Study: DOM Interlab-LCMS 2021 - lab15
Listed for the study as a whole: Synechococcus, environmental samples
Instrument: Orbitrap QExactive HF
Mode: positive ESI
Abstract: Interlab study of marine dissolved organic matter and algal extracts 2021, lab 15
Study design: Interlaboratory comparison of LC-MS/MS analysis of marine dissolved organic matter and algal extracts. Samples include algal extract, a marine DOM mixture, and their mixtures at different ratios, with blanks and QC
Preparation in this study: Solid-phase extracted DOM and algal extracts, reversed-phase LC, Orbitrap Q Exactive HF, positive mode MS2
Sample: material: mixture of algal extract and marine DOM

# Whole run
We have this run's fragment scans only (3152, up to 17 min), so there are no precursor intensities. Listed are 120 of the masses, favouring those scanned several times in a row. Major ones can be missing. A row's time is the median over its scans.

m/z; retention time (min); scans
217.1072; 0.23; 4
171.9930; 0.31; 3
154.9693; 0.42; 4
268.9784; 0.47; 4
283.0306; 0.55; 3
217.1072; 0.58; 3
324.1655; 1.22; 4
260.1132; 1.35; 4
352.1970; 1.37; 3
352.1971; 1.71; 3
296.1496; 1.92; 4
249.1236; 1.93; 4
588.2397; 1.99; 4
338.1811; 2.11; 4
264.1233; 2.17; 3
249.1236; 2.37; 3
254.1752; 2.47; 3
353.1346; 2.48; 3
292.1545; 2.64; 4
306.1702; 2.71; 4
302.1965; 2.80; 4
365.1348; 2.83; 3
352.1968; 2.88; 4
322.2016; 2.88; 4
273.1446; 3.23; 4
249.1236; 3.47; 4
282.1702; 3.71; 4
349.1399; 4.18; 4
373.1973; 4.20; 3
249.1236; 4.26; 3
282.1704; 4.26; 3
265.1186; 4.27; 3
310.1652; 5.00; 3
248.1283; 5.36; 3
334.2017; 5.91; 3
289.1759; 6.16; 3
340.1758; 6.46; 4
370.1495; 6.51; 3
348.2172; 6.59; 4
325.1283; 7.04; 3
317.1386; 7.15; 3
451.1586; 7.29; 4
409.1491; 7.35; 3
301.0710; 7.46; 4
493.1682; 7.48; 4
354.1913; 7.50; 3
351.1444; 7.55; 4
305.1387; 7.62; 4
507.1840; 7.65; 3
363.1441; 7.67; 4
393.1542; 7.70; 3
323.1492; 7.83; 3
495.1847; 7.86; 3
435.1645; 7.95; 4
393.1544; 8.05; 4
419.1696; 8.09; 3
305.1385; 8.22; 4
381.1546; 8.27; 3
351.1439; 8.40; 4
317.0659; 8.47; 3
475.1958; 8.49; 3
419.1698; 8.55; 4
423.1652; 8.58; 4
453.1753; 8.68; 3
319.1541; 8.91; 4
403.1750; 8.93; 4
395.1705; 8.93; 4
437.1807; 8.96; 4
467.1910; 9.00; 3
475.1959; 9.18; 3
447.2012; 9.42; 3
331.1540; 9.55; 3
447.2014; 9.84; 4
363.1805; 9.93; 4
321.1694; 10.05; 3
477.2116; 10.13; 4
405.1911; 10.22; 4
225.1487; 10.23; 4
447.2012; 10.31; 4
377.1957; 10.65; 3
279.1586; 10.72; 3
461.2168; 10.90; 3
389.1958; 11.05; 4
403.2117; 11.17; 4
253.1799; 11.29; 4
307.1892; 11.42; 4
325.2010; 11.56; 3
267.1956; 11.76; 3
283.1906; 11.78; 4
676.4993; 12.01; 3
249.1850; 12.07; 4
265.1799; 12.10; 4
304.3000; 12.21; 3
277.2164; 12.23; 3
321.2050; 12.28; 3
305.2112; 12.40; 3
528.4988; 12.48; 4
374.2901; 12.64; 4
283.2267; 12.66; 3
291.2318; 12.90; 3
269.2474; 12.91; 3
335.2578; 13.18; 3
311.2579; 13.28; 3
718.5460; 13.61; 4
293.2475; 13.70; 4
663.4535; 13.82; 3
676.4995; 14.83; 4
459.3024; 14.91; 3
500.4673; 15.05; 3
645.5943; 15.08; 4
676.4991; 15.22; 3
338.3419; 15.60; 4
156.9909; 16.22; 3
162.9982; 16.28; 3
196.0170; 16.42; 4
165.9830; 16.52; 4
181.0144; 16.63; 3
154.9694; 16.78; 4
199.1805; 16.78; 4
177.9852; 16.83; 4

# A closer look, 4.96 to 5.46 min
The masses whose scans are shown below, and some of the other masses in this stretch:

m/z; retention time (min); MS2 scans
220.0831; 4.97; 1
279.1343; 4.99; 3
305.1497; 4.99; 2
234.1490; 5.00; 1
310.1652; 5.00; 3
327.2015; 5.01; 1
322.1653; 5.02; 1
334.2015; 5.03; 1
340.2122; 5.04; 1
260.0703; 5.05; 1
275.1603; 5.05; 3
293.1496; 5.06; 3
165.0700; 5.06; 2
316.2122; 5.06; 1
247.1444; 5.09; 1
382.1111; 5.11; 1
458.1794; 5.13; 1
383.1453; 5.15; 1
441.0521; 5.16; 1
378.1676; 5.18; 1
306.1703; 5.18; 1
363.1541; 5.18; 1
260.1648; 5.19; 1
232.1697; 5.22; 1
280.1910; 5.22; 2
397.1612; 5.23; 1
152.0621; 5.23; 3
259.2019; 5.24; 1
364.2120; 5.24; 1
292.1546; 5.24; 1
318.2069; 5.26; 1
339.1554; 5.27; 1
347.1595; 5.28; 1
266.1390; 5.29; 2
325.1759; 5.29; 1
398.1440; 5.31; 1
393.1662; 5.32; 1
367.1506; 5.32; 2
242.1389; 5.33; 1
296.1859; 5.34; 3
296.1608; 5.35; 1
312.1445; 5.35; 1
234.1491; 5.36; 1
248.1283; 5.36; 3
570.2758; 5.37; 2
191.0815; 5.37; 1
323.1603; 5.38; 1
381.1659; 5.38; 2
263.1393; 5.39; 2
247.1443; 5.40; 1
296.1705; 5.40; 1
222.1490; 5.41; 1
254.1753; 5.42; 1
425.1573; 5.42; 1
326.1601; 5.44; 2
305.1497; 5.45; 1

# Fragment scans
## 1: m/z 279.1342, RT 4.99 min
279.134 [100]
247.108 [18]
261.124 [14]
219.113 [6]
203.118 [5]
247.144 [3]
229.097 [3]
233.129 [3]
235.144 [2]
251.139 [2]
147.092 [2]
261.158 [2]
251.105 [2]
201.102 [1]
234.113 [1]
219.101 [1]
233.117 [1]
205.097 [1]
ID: Tentative composition C14H19N2O4+. Confidence 0.90.
Annotated peaks: 279.134 C14H19N2O4+ (precursor); 261.124 C14H17N2O3+ (H2O lost); 247.108 C13H15N2O3+ (CH4O lost); 235.144 C13H19N2O2+ (CO2 lost); 234.113 C13H16NO3+ (CH3NO lost); 233.129 C13H17N2O2+ (CH2O2 lost); 229.097 C13H13N2O2+; 219.113 C12H15N2O2+ (C2H4O2 lost); 219.101 C13H15O3+ (CH4N2O lost); 205.097 C11H13N2O2+ (C3H6O2 lost); 203.118 C12H15N2O+ (C2H4O3 lost); 201.102 C12H13N2O+ (C2H6O3 lost); 147.092 C9H11N2+ (C5H8O4 lost)

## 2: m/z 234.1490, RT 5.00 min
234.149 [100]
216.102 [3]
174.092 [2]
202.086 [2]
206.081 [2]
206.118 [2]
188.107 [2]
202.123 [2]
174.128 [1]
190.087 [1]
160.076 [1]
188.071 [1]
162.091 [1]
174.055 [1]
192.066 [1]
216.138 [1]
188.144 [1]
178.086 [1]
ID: Composition C14H20NO2+; not identified further. Confidence 0.95.
Annotated peaks: 234.149 C14H20NO2+ (precursor); 216.138 C14H18NO+ (H2O lost); 206.118 C12H16NO2+ (C2H4 lost); 202.123 C13H16NO+ (CH4O lost); 190.087 C11H12NO2+ (C3H8 lost); 188.144 C13H18N+ (CH2O2 lost); 188.107 C12H14NO+ (C2H6O lost); 178.086 C10H12NO2+ (C4H8 lost); 174.128 C12H16N+ (C2H4O2 lost); 174.092 C11H12NO+ (C3H8O lost); 162.091 C10H12NO+ (C4H8O lost); 160.076 C10H10NO+ (C4H10O lost)

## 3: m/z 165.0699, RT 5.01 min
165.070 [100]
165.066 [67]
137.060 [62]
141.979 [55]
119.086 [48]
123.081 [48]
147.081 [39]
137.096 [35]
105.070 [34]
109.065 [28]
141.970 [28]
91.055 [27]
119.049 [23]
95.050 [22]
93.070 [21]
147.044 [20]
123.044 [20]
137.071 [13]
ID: Fragments with one fitting formula: 91.055 C7H7+. No confident formula. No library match.

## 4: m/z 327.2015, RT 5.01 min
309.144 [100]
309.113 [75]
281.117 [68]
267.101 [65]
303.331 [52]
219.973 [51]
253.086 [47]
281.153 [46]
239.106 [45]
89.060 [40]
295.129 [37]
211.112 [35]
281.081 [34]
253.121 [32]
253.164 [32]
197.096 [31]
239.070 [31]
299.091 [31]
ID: Fragments with one fitting formula: 89.060 C4H9O2+. No confident formula. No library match.

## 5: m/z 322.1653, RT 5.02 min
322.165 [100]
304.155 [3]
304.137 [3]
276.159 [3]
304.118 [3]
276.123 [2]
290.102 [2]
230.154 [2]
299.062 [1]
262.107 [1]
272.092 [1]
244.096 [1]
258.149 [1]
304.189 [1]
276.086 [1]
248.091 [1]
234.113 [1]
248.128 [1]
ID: Likely formula C17H23NO5 ([M+H]+, ion C17H24NO5+).

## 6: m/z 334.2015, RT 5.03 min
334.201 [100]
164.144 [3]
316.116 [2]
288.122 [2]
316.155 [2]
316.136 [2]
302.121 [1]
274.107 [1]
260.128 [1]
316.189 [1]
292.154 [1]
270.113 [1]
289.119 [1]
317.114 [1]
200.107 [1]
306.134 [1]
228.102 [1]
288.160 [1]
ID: Tentative composition C19H28NO4+.

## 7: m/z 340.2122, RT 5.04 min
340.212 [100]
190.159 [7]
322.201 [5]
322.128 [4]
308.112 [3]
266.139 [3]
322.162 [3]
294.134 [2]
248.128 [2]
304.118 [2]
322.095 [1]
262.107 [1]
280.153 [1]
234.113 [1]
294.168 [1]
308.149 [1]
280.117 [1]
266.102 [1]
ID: Tentative composition C18H30NO5+. This scan alone may not settle the call.

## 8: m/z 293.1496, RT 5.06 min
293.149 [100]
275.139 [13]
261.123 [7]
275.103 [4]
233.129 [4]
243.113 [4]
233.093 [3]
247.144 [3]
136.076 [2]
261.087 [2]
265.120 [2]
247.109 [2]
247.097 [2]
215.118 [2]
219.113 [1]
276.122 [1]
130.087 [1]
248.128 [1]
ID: Tentative composition C15H21N2O4+. Confidence 0.84.
Annotated peaks: 293.149 C15H21N2O4+ (precursor); 275.139 C15H19N2O3+ (H2O lost); 248.128 C14H18NO3+ (CH3NO lost); 247.144 C14H19N2O2+ (CH2O2 lost); 247.109 C13H15N2O3+ (C2H6O lost); 247.097 C14H15O4+ (CH6N2 lost); 243.113 C14H15N2O2+; 233.129 C13H17N2O2+ (C2H4O2 lost); 233.093 C12H13N2O3+ (C3H8O lost); 219.113 C12H15N2O2+ (C3H6O2 lost); 215.118 C13H15N2O+ (C2H6O3 lost); 136.076 C8H10NO+ (C7H11NO3 lost); 130.087 C6H12NO2+ (C9H9NO2 lost)

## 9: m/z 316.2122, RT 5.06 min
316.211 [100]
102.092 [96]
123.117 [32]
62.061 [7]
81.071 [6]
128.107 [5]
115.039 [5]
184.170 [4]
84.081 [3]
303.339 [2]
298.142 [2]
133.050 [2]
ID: Candidate ion formulas, none certain: C16H30NO5+, score 0.87. Top candidate: [M+H]+ of C16H29NO5. If C16H30NO5+: fragments: 184.170 C11H22NO+, 128.107 C7H14NO+, 123.117 C9H15+, 115.039 C5H7O3+, 102.092 C5H12NO+, 81.071 C6H9+, 62.061 C2H8NO+. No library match.

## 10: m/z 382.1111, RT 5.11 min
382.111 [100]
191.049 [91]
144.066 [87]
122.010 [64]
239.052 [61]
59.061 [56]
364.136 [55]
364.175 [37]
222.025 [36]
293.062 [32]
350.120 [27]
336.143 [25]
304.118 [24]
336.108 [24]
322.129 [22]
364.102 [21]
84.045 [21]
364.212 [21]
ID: Precursor loses H2O to 364.102. Fragments with one fitting formula: 144.066 C6H10NO3+, 84.045 C4H6NO+. No confident formula. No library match.

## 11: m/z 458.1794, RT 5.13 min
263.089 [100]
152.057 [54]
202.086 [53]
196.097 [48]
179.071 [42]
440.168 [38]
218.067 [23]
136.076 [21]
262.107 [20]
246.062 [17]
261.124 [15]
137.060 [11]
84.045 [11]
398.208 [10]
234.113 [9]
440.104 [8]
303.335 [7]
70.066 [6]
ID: Likely formula C20H23N7O6 ([M+H]+, ion C20H24N7O6+). Confidence 0.88.
Annotated peaks: 440.168 C20H22N7O5+ (H2O lost); 263.089 C10H11N6O3+ (C10H13NO3 lost); 262.107 C14H16NO4+ (C6H8N6O2 lost); 261.124 C14H17N2O3+ (C6H7N5O3 lost); 246.062 C10H8N5O3+; 234.113 C13H16NO3+; 202.086 C12H12NO2+; 196.097 C10H14NO3+; 179.071 C10H11O3+; 152.057 C5H6N5O+; 137.060 C8H9O2+; 136.076 C8H10NO+; 84.045 C4H6NO+; 70.066 C4H8N+

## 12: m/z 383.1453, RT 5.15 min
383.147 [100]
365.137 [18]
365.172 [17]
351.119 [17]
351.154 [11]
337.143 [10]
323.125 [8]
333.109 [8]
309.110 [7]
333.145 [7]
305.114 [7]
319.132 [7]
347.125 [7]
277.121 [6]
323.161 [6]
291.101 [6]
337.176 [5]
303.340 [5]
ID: Precursor loses CH4O to 351.119, 2 H2O to 347.125, C2H4O2 to 323.125. No confident formula. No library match.

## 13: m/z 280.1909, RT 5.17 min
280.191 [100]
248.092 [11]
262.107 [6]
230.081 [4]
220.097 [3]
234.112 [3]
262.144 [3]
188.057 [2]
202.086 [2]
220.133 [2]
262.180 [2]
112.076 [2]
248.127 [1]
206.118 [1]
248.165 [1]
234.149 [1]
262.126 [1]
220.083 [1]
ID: Tentative composition C16H26NO3+. This spectrum alone may not be enough to confirm it.

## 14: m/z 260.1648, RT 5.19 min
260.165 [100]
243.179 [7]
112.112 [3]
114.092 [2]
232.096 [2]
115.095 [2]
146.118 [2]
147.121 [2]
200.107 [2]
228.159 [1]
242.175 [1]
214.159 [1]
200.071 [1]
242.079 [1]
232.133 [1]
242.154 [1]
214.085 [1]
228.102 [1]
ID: Tentative composition C16H22NO2+.

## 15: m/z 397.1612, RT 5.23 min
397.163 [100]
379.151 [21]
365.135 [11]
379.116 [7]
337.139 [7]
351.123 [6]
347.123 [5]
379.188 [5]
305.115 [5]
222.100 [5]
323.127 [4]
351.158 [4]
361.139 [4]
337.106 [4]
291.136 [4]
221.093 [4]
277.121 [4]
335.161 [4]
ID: Tentative composition C18H25N2O8+. This ion alone may not settle the call. Confidence 0.67.
Annotated peaks: 397.163 C18H25N2O8+ (precursor); 379.151 C18H23N2O7+ (H2O lost); 365.135 C17H21N2O7+ (CH4O lost); 335.161 C17H23N2O5+ (CH2O3 lost); 305.115 C15H17N2O5+ (C3H8O3 lost); 222.100 C11H14N2O3+•; 221.093 C11H13N2O3+ (C7H12O5 lost)

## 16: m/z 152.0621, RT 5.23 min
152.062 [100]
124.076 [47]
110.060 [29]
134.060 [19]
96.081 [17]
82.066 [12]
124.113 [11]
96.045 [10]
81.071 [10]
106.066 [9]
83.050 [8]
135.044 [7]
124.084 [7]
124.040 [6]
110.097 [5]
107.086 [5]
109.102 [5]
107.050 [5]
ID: No confident formula. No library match.

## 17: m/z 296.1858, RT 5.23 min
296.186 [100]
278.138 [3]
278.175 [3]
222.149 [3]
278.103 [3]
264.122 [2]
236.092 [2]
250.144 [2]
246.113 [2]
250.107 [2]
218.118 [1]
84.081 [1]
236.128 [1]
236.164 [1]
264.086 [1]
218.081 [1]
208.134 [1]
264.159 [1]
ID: Precursor loses C2H6O to 250.144, C2H4O2 to 236.164. Fragments with one fitting formula: 84.081 C5H10N+. No confident formula. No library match.

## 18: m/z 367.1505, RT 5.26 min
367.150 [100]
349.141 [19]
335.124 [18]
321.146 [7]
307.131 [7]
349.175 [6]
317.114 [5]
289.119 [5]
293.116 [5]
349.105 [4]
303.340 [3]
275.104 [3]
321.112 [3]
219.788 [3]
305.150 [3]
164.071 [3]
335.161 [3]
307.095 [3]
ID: Tentative composition C17H23N2O7+. This scan alone may not settle the call. Confidence 0.83.
Annotated peaks: 367.150 C17H23N2O7+ (precursor); 349.141 C17H21N2O6+ (H2O lost); 335.124 C16H19N2O6+ (CH4O lost); 321.146 C16H21N2O5+ (CH2O2 lost); 317.114 C16H17N2O5+; 305.150 C16H21N2O4+ (CH2O3 lost); 289.119 C15H17N2O4+ (C2H6O3 lost); 275.104 C14H15N2O4+ (C3H8O3 lost); 164.071 C9H10NO2+

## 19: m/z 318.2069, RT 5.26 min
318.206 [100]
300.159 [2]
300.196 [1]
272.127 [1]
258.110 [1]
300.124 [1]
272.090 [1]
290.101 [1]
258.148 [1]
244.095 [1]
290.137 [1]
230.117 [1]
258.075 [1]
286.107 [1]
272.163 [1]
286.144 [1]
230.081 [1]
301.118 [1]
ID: Tentative composition C19H28NO3+. This scan alone may not settle the call.

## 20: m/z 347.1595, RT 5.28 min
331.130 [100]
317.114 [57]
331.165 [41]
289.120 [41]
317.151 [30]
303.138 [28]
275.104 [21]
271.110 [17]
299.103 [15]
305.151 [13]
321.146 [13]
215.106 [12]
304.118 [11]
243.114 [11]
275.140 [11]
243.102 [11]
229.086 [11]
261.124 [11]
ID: Likely formula C18H22N2O5 ([M+H]+, ion C18H23N2O5+). This scan alone may not settle the call. Confidence 0.75.
Annotated peaks: 331.130 C17H19N2O5+ (CH4 lost); 321.146 C16H21N2O5+ (C2H2 lost); 317.151 C17H21N2O4+ (CH2O lost); 317.114 C16H17N2O5+ (C2H6 lost); 305.151 C16H21N2O4+ (C2H2O lost); 304.118 C16H18NO5+ (C2H5N lost); 299.103 C16H15N2O4+; 289.120 C15H17N2O4+ (C3H6O lost); 275.140 C15H19N2O3+ (C3H4O2 lost); 275.104 C14H15N2O4+ (C4H8O lost); 261.124 C14H17N2O3+ (C4H6O2 lost); 243.114 C14H15N2O2+ (C4H8O3 lost); 243.102 C15H15O3+ (C3H8N2O2 lost); 229.086 C14H13O3+ (C4H10N2O2 lost); 215.106 C14H15O2+ (C4H8N2O3 lost)

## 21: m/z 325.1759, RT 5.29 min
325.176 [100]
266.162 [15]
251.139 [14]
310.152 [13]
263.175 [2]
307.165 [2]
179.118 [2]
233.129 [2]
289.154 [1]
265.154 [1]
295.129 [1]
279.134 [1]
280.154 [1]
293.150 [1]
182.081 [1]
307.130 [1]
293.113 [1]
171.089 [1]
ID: Likely formula C16H24N2O5 ([M+H]+, ion C16H25N2O5+). Confidence 0.85.
Annotated peaks: 325.176 C16H25N2O5+ (precursor); 310.152 C15H22N2O5+•; 293.150 C15H21N2O4+ (CH4O lost); 280.154 C15H22NO4+ (CH3NO lost); 279.134 C14H19N2O4+ (C2H6O lost); 266.162 C14H22N2O3+•; 251.139 C13H19N2O3+ (C3H6O2 lost); 233.129 C13H17N2O2+ (C3H8O3 lost); 182.081 C9H12NO3+ (C7H13NO2 lost); 179.118 C10H15N2O+ (C6H10O4 lost)
Possible structures for C16H24N2O5 [M+H]+ (probability): COC1=C(NC2=CCCCC2)CC(O)(CO)CC1=NCC(=O)O (in silico), p=15%; something else, p=85%

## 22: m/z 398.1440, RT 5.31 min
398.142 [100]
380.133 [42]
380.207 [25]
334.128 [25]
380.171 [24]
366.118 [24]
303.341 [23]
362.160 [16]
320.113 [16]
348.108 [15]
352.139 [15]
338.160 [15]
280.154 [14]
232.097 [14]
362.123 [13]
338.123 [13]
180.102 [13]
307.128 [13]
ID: Precursor loses CH4O to 366.118, 2 H2O to 362.123, CH2O2 to 352.139, CH2O2 + H2O to 334.128. No confident formula. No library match.

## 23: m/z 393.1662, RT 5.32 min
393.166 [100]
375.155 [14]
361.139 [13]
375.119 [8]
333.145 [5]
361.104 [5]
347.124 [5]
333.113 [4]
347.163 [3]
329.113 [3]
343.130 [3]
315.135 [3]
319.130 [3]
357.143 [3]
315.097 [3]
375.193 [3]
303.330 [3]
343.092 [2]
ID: Precursor loses C2H6O to 347.124, C2H4O2 to 333.145. No confident formula. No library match.

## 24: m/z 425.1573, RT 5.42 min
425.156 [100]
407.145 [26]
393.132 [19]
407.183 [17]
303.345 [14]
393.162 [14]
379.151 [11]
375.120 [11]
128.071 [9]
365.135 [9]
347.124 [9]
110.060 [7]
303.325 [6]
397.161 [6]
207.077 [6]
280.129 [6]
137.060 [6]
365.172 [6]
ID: Precursor loses CH4O to 393.132. Fragments with one fitting formula: 128.071 C6H10NO2+, 110.060 C6H8NO+. No confident formula. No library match.

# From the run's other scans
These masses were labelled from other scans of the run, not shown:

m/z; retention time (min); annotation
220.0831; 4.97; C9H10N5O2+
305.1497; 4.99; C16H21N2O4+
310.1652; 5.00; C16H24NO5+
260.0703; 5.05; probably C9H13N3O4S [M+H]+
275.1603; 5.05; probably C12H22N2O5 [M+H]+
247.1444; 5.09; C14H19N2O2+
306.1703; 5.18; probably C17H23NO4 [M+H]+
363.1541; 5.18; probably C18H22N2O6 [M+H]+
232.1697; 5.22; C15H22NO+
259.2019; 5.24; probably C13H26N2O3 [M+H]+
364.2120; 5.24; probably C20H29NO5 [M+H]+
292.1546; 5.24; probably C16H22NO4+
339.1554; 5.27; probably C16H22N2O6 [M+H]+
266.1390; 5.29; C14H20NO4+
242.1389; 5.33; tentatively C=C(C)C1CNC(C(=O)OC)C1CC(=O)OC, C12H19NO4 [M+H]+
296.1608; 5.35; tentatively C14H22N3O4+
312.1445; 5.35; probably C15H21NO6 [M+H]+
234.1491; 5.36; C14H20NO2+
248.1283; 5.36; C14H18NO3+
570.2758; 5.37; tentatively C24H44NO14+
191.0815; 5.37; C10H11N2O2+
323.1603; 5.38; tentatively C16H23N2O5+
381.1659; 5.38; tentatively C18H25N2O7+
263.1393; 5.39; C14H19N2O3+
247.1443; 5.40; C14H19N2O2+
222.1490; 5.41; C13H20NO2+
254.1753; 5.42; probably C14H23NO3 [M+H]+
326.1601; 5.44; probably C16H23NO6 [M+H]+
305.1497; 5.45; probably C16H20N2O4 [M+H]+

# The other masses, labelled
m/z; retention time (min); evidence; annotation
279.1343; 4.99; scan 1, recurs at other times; tentatively C14H19N2O4+ (perhaps background, or a peak's tail)
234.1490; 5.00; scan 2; C14H20NO2+
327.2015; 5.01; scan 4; unknown
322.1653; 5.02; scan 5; probably C17H23NO5 [M+H]+
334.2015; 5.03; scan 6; tentatively C19H28NO4+
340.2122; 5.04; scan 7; tentatively C18H30NO5+
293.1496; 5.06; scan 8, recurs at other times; tentatively C15H21N2O4+ (perhaps background, or a peak's tail)
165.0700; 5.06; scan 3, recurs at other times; unknown (perhaps background, or a peak's tail)
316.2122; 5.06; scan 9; unknown
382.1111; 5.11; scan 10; unknown
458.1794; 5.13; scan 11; probably C20H23N7O6 [M+H]+
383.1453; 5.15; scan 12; unknown
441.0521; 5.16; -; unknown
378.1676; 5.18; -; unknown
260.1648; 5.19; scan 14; tentatively C16H22NO2+
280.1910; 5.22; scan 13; tentatively C16H26NO3+
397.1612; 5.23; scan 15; tentatively C18H25N2O8+
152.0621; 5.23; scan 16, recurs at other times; unknown (perhaps background, or a peak's tail)
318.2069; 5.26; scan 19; tentatively C19H28NO3+
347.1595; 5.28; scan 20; probably C18H22N2O5 [M+H]+
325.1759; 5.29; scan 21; probably C16H24N2O5 [M+H]+
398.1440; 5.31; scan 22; unknown
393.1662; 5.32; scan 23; unknown
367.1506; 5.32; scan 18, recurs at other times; tentatively C17H23N2O7+ (perhaps background, or a peak's tail)
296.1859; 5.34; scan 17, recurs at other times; unknown (perhaps background, or a peak's tail)
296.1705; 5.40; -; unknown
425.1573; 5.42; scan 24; unknown